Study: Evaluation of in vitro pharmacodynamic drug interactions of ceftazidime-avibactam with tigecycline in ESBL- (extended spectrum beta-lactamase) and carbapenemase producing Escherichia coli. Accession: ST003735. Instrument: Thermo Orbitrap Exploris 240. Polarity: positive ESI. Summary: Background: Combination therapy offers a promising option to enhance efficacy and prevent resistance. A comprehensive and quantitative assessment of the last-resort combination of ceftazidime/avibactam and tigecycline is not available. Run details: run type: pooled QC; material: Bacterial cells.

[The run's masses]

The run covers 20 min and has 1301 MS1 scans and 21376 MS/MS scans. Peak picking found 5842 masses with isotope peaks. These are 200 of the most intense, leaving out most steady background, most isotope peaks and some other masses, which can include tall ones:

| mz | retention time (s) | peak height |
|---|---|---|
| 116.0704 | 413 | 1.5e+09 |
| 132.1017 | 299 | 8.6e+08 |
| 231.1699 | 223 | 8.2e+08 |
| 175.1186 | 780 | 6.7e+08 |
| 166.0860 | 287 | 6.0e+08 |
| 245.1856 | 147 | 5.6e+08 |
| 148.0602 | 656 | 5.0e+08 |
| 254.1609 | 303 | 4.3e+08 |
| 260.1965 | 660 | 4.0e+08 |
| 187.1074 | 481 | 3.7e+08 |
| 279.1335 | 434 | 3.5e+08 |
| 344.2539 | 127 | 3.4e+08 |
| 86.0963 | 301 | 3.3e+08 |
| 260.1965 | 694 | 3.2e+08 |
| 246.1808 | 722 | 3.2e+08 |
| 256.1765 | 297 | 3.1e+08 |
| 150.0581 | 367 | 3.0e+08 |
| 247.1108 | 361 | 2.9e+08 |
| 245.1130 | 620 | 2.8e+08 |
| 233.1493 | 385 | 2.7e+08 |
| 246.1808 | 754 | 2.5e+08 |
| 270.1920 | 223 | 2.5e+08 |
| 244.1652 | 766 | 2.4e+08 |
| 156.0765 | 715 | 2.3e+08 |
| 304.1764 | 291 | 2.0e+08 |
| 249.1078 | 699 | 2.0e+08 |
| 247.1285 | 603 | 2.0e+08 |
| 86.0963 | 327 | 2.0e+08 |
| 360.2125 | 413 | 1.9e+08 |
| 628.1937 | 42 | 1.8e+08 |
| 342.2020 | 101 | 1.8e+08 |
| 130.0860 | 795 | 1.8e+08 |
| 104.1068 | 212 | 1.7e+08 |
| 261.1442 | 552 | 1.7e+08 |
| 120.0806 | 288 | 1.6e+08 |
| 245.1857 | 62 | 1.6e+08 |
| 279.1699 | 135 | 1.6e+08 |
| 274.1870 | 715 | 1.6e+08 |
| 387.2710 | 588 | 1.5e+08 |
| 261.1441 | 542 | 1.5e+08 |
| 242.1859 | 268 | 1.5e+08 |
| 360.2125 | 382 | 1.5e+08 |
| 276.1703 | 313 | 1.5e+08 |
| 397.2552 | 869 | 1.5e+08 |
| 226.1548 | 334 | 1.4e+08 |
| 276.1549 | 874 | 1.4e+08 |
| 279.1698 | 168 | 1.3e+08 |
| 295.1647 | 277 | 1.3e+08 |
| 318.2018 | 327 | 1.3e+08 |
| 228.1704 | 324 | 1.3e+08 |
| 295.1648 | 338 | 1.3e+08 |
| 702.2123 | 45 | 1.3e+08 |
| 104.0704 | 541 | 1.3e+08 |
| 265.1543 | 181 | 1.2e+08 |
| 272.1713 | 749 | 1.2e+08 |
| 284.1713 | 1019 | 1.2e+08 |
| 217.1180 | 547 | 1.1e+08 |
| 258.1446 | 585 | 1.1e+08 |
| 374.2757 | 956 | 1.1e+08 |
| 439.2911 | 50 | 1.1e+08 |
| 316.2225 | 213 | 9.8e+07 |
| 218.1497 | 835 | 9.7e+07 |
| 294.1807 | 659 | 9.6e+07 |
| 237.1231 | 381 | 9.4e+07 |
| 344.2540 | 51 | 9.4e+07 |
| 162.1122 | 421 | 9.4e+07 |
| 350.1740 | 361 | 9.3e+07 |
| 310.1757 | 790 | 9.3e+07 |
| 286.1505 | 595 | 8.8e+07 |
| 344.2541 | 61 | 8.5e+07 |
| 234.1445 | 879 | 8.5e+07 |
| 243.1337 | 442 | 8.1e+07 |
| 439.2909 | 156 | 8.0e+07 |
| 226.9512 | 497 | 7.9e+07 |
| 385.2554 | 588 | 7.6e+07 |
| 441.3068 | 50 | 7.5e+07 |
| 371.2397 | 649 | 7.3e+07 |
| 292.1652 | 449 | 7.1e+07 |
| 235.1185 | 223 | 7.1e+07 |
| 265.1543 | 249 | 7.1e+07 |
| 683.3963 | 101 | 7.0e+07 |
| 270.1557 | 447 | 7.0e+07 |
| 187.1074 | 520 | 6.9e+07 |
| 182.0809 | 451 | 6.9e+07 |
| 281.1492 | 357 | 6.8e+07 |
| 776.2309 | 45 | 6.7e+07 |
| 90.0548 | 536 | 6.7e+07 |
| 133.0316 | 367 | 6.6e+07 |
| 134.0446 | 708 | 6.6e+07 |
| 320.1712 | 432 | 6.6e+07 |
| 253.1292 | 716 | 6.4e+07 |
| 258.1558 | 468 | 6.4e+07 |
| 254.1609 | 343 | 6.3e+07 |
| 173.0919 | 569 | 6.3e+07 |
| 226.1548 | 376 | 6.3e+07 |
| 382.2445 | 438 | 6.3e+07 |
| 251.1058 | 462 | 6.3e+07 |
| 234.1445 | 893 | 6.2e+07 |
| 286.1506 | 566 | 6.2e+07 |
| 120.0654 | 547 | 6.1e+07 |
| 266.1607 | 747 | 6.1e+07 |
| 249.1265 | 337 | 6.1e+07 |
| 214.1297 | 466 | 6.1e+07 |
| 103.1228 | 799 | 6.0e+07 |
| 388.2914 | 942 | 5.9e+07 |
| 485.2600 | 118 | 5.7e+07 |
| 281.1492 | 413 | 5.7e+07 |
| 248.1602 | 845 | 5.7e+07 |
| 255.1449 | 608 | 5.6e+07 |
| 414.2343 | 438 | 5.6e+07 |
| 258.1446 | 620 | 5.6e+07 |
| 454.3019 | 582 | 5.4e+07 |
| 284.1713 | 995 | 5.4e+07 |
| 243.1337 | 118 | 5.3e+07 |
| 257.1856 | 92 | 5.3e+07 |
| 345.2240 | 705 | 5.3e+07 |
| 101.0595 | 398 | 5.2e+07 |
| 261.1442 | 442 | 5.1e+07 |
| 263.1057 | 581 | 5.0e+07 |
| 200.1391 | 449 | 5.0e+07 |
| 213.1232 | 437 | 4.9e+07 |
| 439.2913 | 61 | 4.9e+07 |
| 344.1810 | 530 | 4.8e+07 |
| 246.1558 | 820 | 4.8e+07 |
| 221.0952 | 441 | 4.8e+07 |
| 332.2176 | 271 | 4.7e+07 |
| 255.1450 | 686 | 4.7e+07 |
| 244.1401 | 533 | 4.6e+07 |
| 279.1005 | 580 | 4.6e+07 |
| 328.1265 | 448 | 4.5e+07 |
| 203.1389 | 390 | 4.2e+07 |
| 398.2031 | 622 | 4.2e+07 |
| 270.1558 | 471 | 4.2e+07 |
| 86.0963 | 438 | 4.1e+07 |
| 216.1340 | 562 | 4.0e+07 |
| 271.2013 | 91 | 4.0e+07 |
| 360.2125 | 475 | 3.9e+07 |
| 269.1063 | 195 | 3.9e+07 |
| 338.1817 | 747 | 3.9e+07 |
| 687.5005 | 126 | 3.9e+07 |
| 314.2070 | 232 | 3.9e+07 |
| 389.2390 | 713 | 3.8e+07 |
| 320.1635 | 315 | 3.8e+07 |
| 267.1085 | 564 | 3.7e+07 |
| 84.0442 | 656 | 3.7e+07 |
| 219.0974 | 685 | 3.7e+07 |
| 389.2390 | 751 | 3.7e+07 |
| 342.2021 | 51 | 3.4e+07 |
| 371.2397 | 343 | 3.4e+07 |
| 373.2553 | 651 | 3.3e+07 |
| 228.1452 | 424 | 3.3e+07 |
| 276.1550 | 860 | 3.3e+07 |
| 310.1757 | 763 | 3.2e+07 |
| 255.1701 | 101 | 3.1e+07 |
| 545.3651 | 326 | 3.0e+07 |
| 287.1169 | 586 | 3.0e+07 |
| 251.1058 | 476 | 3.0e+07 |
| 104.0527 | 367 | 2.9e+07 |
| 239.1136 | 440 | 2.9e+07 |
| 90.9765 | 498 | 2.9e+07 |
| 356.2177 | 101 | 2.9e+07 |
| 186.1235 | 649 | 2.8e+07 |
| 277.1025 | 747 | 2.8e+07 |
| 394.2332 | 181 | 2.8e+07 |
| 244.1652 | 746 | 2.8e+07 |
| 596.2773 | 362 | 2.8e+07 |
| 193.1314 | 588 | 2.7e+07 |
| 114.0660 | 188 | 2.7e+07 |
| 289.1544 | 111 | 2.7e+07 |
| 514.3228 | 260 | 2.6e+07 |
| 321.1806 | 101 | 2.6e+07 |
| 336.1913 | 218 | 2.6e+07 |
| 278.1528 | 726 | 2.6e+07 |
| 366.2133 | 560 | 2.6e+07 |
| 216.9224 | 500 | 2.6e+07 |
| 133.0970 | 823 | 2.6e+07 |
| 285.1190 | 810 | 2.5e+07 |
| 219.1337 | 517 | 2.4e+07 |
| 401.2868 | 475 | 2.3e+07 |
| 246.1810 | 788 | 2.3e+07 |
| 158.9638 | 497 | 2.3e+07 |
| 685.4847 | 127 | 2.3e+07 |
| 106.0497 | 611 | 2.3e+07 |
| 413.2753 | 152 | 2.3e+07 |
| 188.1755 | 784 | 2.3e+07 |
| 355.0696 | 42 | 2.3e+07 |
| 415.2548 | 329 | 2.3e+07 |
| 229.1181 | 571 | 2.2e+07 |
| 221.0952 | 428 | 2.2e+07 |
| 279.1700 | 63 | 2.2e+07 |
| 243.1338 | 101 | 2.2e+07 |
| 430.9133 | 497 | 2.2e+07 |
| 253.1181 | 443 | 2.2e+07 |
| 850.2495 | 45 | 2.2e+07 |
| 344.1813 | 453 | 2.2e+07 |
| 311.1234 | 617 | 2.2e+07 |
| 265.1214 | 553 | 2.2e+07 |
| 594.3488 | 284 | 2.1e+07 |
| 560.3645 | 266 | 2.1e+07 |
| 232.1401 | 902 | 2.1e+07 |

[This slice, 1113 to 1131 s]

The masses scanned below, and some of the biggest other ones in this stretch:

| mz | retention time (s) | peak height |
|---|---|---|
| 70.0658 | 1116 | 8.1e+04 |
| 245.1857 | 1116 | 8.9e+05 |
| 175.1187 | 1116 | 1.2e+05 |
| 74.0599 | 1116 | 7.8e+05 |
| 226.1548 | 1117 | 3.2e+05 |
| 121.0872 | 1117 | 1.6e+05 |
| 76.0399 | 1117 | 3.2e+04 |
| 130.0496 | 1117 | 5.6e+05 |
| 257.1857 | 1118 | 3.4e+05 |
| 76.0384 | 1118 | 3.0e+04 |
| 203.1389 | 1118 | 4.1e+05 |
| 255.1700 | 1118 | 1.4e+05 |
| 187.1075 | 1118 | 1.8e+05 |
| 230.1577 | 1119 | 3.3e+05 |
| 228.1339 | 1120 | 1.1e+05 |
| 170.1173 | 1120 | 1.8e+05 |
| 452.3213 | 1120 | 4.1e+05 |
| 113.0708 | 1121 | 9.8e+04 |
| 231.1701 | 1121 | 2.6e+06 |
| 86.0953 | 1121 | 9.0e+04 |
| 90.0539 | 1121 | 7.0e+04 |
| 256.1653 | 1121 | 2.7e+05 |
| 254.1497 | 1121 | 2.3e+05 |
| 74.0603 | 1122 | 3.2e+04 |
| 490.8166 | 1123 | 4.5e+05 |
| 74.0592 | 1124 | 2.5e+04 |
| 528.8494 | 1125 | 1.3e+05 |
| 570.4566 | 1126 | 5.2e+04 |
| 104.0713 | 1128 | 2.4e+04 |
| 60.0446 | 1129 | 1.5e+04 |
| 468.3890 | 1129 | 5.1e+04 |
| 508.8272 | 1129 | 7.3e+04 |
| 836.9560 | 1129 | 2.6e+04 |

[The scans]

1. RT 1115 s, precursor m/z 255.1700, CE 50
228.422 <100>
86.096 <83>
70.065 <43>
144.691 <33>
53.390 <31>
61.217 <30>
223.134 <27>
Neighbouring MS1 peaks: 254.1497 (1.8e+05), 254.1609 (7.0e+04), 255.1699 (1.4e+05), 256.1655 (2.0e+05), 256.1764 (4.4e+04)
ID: Tentative composition C13H23N2O3+. Some main peaks are unassigned, so the spectrum may be mixed.

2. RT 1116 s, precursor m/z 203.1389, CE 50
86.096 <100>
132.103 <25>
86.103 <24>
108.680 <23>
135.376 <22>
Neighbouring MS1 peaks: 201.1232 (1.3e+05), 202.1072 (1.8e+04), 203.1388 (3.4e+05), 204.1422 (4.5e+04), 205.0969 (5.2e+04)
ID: C9H19N2O3+; most likely C9H18N2O3 as [M+H]+. No structure assigned. Confidence 0.83.
Chance of each structure for C9H18N2O3 [M+H]+:
  0.37 Ala-Leu, CC(C)CC(NC(=O)C(C)N)C(=O)O
  0.07 Leu-ala, CC(C)CC(N)C(=O)NC(C)C(=O)O
  0.06 Ala-Ile, CCC(C)C(NC(=O)C(C)N)C(=O)O
  0.03 H-Beta-Ala-Leu-OH, CC(C)CC(NC(=O)CCN)C(=O)O
  0.47 other
Peak formulas, by exact mass:
  m/z 86.096 C5H12N+
  m/z 132.103 C6H14NO2+ (loss of C3H5NO)

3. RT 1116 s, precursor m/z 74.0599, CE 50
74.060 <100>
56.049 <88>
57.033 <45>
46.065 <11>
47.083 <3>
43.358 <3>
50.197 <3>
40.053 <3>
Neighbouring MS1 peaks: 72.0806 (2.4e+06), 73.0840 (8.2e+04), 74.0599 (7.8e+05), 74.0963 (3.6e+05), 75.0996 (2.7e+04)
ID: C3H8NO+; most likely C3H7NO as [M+H]+. No structure assigned. Confidence 0.89.
Chance of each structure for C3H7NO [M+H]+:
  0.39 Aminoacetone, CC(=O)CN
  0.09 Propanamide, CCC(N)=O
  0.03 2-aminoprop-2-en-1-ol, C=C(N)CO
  0.49 other
Peak formulas, by exact mass:
  m/z 46.065 C2H8N+ (loss of CO)
  m/z 56.049 C3H6N+ (loss of H2O)
  m/z 57.033 C3H5O+ (loss of NH3)
  m/z 74.060 C3H8NO+ precursor

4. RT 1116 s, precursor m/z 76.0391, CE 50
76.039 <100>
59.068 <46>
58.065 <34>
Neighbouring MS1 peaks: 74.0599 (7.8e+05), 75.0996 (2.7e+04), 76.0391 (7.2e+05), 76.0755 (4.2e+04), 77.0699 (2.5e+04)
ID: Tentative composition C2H6NO2+.

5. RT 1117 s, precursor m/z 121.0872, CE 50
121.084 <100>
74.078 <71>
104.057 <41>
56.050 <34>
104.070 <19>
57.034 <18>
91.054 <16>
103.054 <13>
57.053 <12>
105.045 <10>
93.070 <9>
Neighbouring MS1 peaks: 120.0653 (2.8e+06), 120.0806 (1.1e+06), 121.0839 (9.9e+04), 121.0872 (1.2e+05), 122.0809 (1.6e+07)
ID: Low-mass fragments fit 93.070 C7H9+, 91.054 C7H7+, 56.050 C3H6N+. Commonly read as 91.054 (benzyl or tropylium), though other structures fit. The spectrum may be mixed.

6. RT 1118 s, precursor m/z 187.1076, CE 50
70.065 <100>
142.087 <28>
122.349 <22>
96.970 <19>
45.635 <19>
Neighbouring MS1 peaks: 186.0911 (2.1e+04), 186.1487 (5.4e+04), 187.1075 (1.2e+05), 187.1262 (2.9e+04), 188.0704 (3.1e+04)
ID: C8H15N2O3+; most likely C8H14N2O3 as [M+H]+. No structure assigned. Confidence 0.85. Likely class: Carboxylic acids and derivatives.
Chance of each structure for C8H14N2O3 [M+H]+:
  0.32 Alanyl-proline, CC(N)C(=O)N1CCCC1C(=O)O
  0.68 other
Peak formulas, by exact mass:
  m/z 70.065 C4H8N+
  m/z 142.087 C7H12NO2+ (loss of CH3NO)

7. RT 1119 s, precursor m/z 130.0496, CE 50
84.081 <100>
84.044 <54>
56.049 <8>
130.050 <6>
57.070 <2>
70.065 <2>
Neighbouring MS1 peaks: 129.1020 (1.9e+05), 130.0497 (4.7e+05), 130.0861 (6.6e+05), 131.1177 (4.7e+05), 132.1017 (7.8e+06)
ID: Ion formula C5H8NO3+; adduct and structure open. Some main peaks are unassigned, so the spectrum may be mixed. The spectrum may be mixed.

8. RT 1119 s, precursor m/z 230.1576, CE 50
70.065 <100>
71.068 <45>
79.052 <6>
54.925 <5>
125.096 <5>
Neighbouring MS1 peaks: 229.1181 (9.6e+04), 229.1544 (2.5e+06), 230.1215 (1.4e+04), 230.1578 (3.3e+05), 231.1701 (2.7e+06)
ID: C11H21N2O3+; most likely C11H20N2O3 as [M+H]+. No structure assigned. What was isolated is the M+1 isotope of that ion. Confidence 0.72.

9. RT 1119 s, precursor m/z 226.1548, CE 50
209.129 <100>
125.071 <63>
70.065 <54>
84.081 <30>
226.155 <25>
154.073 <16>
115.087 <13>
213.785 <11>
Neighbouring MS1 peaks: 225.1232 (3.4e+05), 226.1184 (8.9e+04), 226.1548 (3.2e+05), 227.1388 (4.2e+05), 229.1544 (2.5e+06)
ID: C11H20N3O2+; most likely C11H19N3O2 as [M+H]+. No structure assigned. Confidence 0.82.
Peak formulas, by exact mass:
  m/z 70.065 C4H8N+
  m/z 84.081 C5H10N+
  m/z 115.087 C5H11N2O+
  m/z 125.071 C6H9N2O+
  m/z 154.073 C7H10N2O2+•
  m/z 209.129 C11H17N2O2+ (loss of NH3)
  m/z 226.155 C11H20N3O2+ precursor

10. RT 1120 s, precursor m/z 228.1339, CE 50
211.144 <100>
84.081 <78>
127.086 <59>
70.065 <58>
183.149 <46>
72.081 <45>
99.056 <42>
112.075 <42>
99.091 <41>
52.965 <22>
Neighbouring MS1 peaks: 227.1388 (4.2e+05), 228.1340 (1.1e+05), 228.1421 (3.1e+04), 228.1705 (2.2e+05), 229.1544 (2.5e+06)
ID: Ion formula C10H18N3O3+; adduct and structure open. Another ion of the same compound would help confirm this. Confidence 0.97. The spectrum may be mixed.
Peak formulas, by exact mass:
  m/z 70.065 C4H8N+
  m/z 72.081 C4H10N+
  m/z 84.081 C5H10N+
  m/z 99.056 C4H7N2O+
  m/z 99.091 C5H11N2+
  m/z 112.075 C6H10NO+
  m/z 127.086 C6H11N2O+

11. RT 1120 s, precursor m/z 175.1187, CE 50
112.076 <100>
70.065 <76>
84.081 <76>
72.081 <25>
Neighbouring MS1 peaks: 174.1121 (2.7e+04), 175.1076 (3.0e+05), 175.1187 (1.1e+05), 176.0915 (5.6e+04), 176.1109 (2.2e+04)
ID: [M+H]+ of C6H14N4O2, probably Arginine, NC(N)=NCCCC(N)C(=O)O. Confidence 0.74. The spectrum may be mixed.
Chance of each structure for C6H14N4O2 [M+H]+:
  0.74 Arginine, NC(N)=NCCCC(N)C(=O)O
  0.26 other
Peak formulas, by exact mass:
  m/z 70.065 C4H8N+
  m/z 72.081 C4H10N+
  m/z 84.081 C5H10N+ (loss of CH5N3O2)

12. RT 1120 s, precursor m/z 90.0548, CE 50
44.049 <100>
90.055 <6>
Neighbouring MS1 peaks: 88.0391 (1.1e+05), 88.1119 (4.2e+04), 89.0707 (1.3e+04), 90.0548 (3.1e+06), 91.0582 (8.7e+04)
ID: Tentatively Alanine, CC(N)C(=O)O (C3H7NO2, [M+H]+). Confidence 0.51. Likely class: Carboxylic acids and derivatives.
Chance of each structure for C3H7NO2 [M+H]+:
  0.51 Alanine, CC(N)C(=O)O
  0.13 Sarcosine, CNCC(=O)O
  0.36 other
Peak formulas, by exact mass:
  m/z 44.049 C2H6N+ (loss of CH2O2)
  m/z 90.055 C3H8NO2+ precursor

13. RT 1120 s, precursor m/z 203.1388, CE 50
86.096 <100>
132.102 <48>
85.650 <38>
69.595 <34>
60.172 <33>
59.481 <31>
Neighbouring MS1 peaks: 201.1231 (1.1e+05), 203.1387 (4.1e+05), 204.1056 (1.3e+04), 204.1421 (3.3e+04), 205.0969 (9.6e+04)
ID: C9H19N2O3+; most likely C9H18N2O3 as [M+H]+. No structure assigned. Confidence 0.98.
Chance of each structure for C9H18N2O3 [M+H]+:
  0.39 Ala-Leu, CC(C)CC(NC(=O)C(C)N)C(=O)O
  0.10 Ala-Ile, CCC(C)C(NC(=O)C(C)N)C(=O)O
  0.51 other
Peak formulas, by exact mass:
  m/z 86.096 C5H12N+
  m/z 132.102 C6H14NO2+ (loss of C3H5NO)

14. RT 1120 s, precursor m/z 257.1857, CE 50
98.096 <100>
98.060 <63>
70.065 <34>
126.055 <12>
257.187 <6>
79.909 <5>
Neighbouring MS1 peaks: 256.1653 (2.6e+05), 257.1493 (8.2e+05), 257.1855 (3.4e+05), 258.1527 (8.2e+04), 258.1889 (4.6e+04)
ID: Tentative composition C13H25N2O3+. Confidence 0.83. The spectrum may be mixed.
Peak formulas, by exact mass:
  m/z 70.065 C4H8N+
  m/z 98.060 C5H8NO+
  m/z 98.096 C6H12N+
  m/z 126.055 C6H8NO2+
  m/z 257.187 C13H25N2O3+ precursor

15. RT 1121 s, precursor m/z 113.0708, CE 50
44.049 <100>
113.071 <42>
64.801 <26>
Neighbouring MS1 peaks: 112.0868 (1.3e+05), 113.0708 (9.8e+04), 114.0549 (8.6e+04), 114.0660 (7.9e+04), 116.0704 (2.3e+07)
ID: C5H9N2O+; most likely C5H8N2O as [M+H]+. No structure assigned. This scan alone may not settle the call. Confidence 0.80.
Chance of each structure for C5H8N2O [M+H]+:
  0.21 2,4-dimethyl-1,2-dihydroimidazol-5-one, CC1=NC(C)NC1=O
  0.06 1,2-dimethylimidazol-4-ol, Cc1nc(O)cn1C
  0.73 other
Peak formulas, by exact mass:
  m/z 44.049 C2H6N+ (loss of C3H3NO)
  m/z 113.071 C5H9N2O+ precursor

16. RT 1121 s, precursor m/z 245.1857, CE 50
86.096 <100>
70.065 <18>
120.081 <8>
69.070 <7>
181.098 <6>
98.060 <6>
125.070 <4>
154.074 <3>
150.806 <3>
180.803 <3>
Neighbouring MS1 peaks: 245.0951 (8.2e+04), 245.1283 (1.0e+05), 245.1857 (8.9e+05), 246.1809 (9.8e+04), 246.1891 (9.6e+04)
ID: Tentatively H-Leu-Ile-OH, CCC(C)C(NC(=O)C(N)CC(C)C)C(=O)O or a related isomer (C12H24N2O3, [M+H]+). Confidence 0.57.
Peak formulas, by exact mass:
  m/z 69.070 C5H9+
  m/z 70.065 C4H8N+
  m/z 86.096 C5H12N+
  m/z 98.060 C5H8NO+
  m/z 120.081 C8H10N+

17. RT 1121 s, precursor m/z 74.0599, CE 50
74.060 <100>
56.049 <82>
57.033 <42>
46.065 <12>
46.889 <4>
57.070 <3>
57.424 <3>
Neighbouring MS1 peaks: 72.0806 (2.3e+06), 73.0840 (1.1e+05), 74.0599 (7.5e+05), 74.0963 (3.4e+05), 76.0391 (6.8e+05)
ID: C3H8NO+; most likely C3H7NO as [M+H]+. No structure assigned. Confidence 0.89.
Chance of each structure for C3H7NO [M+H]+:
  0.39 Aminoacetone, CC(=O)CN
  0.09 Propanamide, CCC(N)=O
  0.03 2-aminoprop-2-en-1-ol, C=C(N)CO
  0.49 other
Peak formulas, by exact mass:
  m/z 46.065 C2H8N+ (loss of CO)
  m/z 56.049 C3H6N+ (loss of H2O)
  m/z 57.033 C3H5O+ (loss of NH3)
  m/z 74.060 C3H8NO+ precursor

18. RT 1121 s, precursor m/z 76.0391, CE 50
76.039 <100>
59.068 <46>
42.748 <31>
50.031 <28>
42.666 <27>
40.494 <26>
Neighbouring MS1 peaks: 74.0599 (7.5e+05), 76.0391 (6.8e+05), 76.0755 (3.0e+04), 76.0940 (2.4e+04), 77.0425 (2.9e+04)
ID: Tentative composition C2H6NO2+. This scan alone may not settle the call. Some main peaks are unassigned, so the spectrum may be mixed.

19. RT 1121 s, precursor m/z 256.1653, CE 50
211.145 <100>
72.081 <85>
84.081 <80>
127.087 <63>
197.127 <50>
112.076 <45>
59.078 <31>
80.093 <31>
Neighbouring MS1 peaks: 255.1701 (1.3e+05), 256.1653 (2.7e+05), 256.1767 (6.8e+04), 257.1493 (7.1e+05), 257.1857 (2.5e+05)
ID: Ion formula C12H22N3O3+; adduct and structure open. Confidence 0.99.
Peak formulas, by exact mass:
  m/z 72.081 C4H10N+
  m/z 84.081 C5H10N+
  m/z 112.076 C6H10NO+
  m/z 127.087 C6H11N2O+
  m/z 197.127 C10H17N2O2+ (loss of C2H5NO)

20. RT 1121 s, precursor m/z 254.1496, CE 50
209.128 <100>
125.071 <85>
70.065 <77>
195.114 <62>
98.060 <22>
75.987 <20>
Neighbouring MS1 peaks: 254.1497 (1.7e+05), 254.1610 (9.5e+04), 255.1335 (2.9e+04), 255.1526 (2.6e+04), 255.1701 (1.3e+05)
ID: Tentative composition C12H20N3O3+. Confidence 0.70.
Peak formulas, by exact mass:
  m/z 70.065 C4H8N+
  m/z 98.060 C5H8NO+
  m/z 125.071 C6H9N2O+
  m/z 209.128 C11H17N2O2+ (loss of CH3NO)

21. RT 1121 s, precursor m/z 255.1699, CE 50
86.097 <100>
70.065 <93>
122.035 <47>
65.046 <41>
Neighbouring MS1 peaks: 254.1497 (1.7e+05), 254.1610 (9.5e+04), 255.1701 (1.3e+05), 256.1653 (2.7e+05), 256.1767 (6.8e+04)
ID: Tentative composition C13H23N2O3+. Confidence 0.57.
Peak formulas, by exact mass:
  m/z 70.065 C4H8N+
  m/z 86.097 C5H12N+

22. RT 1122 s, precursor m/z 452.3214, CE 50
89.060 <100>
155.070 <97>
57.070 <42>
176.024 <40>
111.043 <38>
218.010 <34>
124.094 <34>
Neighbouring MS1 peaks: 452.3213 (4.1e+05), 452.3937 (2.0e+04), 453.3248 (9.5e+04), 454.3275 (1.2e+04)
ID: Likely Bis[2-(2-butoxyethoxy)ethyl] hexandioate, CCCCOCCOCCOC(=O)CCCCC(=O)OCCOCCOCCCC or a close isomer (C22H42O8, [M+NH4]+). Confidence 0.85.
Chance of each structure for C22H42O8 [M+NH4]+:
  0.49 Bis[2-(2-butoxyethoxy)ethyl] hexandioate, CCCCOCCOCCOC(=O)CCCCC(=O)OCCOCCOCCCC
  0.04 bis[2-[2-(2-methylpropoxy)ethoxy]ethyl] hexanedioate, CC(C)COCCOCCOC(=O)CCCCC(=O)OCCOCCOCC(C)C
  0.47 other
Peak formulas, by exact mass:
  m/z 57.070 C4H9+
  m/z 89.060 C4H9O2+
  m/z 111.043 C6H7O2+
  m/z 155.070 C8H11O3+

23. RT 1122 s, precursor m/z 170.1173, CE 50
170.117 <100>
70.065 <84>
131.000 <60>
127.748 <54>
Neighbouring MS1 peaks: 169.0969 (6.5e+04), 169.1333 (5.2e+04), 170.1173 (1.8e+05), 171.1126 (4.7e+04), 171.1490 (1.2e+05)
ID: Ion formula C9H16NO2+; adduct and structure open. This scan alone may not settle the call.

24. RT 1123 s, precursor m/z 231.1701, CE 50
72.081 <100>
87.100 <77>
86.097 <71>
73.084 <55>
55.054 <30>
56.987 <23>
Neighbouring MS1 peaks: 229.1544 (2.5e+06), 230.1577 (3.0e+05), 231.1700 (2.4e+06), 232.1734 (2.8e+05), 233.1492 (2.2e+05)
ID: C11H23N2O3+; most likely C11H22N2O3 as [M+H]+. No structure assigned. Confidence 0.99. Likely class: Carboxylic acids and derivatives.
Chance of each structure for C11H22N2O3 [M+H]+:
  0.13 Valylleucine, CC(C)CC(NC(=O)C(N)C(C)C)C(=O)O
  0.09 ValylIsoleucine, CCC(C)C(NC(=O)C(N)C(C)C)C(=O)O
  0.78 other
Peak formulas, by exact mass:
  m/z 55.054 C4H7+
  m/z 72.081 C4H10N+
  m/z 86.097 C5H12N+

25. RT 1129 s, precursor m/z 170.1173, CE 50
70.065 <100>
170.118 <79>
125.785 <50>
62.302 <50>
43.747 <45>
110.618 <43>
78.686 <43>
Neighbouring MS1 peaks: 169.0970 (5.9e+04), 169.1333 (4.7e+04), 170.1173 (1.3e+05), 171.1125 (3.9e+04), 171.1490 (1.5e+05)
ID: Ion formula C9H16NO2+; adduct and structure open. This scan alone may not settle the call. Some main peaks are unassigned, so the spectrum may be mixed.

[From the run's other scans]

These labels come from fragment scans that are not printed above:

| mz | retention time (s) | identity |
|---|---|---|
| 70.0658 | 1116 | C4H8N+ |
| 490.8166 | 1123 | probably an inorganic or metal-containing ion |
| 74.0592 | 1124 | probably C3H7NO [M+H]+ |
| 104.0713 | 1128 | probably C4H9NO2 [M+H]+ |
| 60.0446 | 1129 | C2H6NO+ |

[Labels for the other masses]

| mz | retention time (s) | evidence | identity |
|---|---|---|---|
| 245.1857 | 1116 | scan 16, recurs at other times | tentatively H-Leu-Ile-OH or an isomer, C12H24N2O3 [M+H]+ (perhaps background, or a peak's tail) |
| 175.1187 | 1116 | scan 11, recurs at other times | likely Arginine, C6H14N4O2 [M+H]+ (the spectrum may be mixed) (perhaps background, or a peak's tail) |
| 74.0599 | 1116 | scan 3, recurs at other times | probably C3H7NO [M+H]+ (perhaps background, or a peak's tail) |
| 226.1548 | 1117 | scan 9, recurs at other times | probably C11H19N3O2 [M+H]+ (perhaps background, or a peak's tail) |
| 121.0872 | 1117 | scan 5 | no label |
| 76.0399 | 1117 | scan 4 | tentatively C2H6NO2+ |
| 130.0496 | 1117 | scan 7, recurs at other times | probably C5H8NO3+ (the spectrum may be mixed) (perhaps background, or a peak's tail) |
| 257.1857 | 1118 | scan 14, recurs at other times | tentatively C13H25N2O3+ (the spectrum may be mixed) (perhaps background, or a peak's tail) |
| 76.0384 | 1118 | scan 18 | tentatively C2H6NO2+ (the spectrum may be mixed) |
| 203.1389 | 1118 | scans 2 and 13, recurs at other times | probably C9H18N2O3 [M+H]+ (perhaps background, or a peak's tail) |
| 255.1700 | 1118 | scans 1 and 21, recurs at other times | tentatively C13H23N2O3+ (the spectrum may be mixed) (perhaps background, or a peak's tail) |
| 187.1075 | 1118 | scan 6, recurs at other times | probably C8H14N2O3 [M+H]+ (perhaps background, or a peak's tail) |
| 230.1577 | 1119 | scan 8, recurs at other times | perhaps an isotope peak of C11H21N2O3+ (perhaps background, or a peak's tail) |
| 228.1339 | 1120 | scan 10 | probably C10H18N3O3+ (the spectrum may be mixed) |
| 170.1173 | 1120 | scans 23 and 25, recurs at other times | probably C9H16NO2+ (perhaps background, or a peak's tail) |
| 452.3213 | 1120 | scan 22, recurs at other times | likely Bis[2-(2-butoxyethoxy)ethyl] hexandioate or an isomer, C22H42O8 [M+NH4]+, usually a lab contaminant (perhaps background, or a peak's tail) |
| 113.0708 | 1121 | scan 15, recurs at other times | probably C5H8N2O [M+H]+ (perhaps background, or a peak's tail) |
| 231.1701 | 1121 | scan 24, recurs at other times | probably C11H22N2O3 [M+H]+ (perhaps background, or a peak's tail) |
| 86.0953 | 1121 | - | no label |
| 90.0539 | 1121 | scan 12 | tentatively Alanine, C3H7NO2 [M+H]+ |
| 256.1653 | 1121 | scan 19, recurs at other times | C12H22N3O3+ (perhaps background, or a peak's tail) |
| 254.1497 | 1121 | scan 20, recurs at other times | tentatively C12H20N3O3+ (perhaps background, or a peak's tail) |
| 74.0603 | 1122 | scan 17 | probably C3H7NO [M+H]+ |
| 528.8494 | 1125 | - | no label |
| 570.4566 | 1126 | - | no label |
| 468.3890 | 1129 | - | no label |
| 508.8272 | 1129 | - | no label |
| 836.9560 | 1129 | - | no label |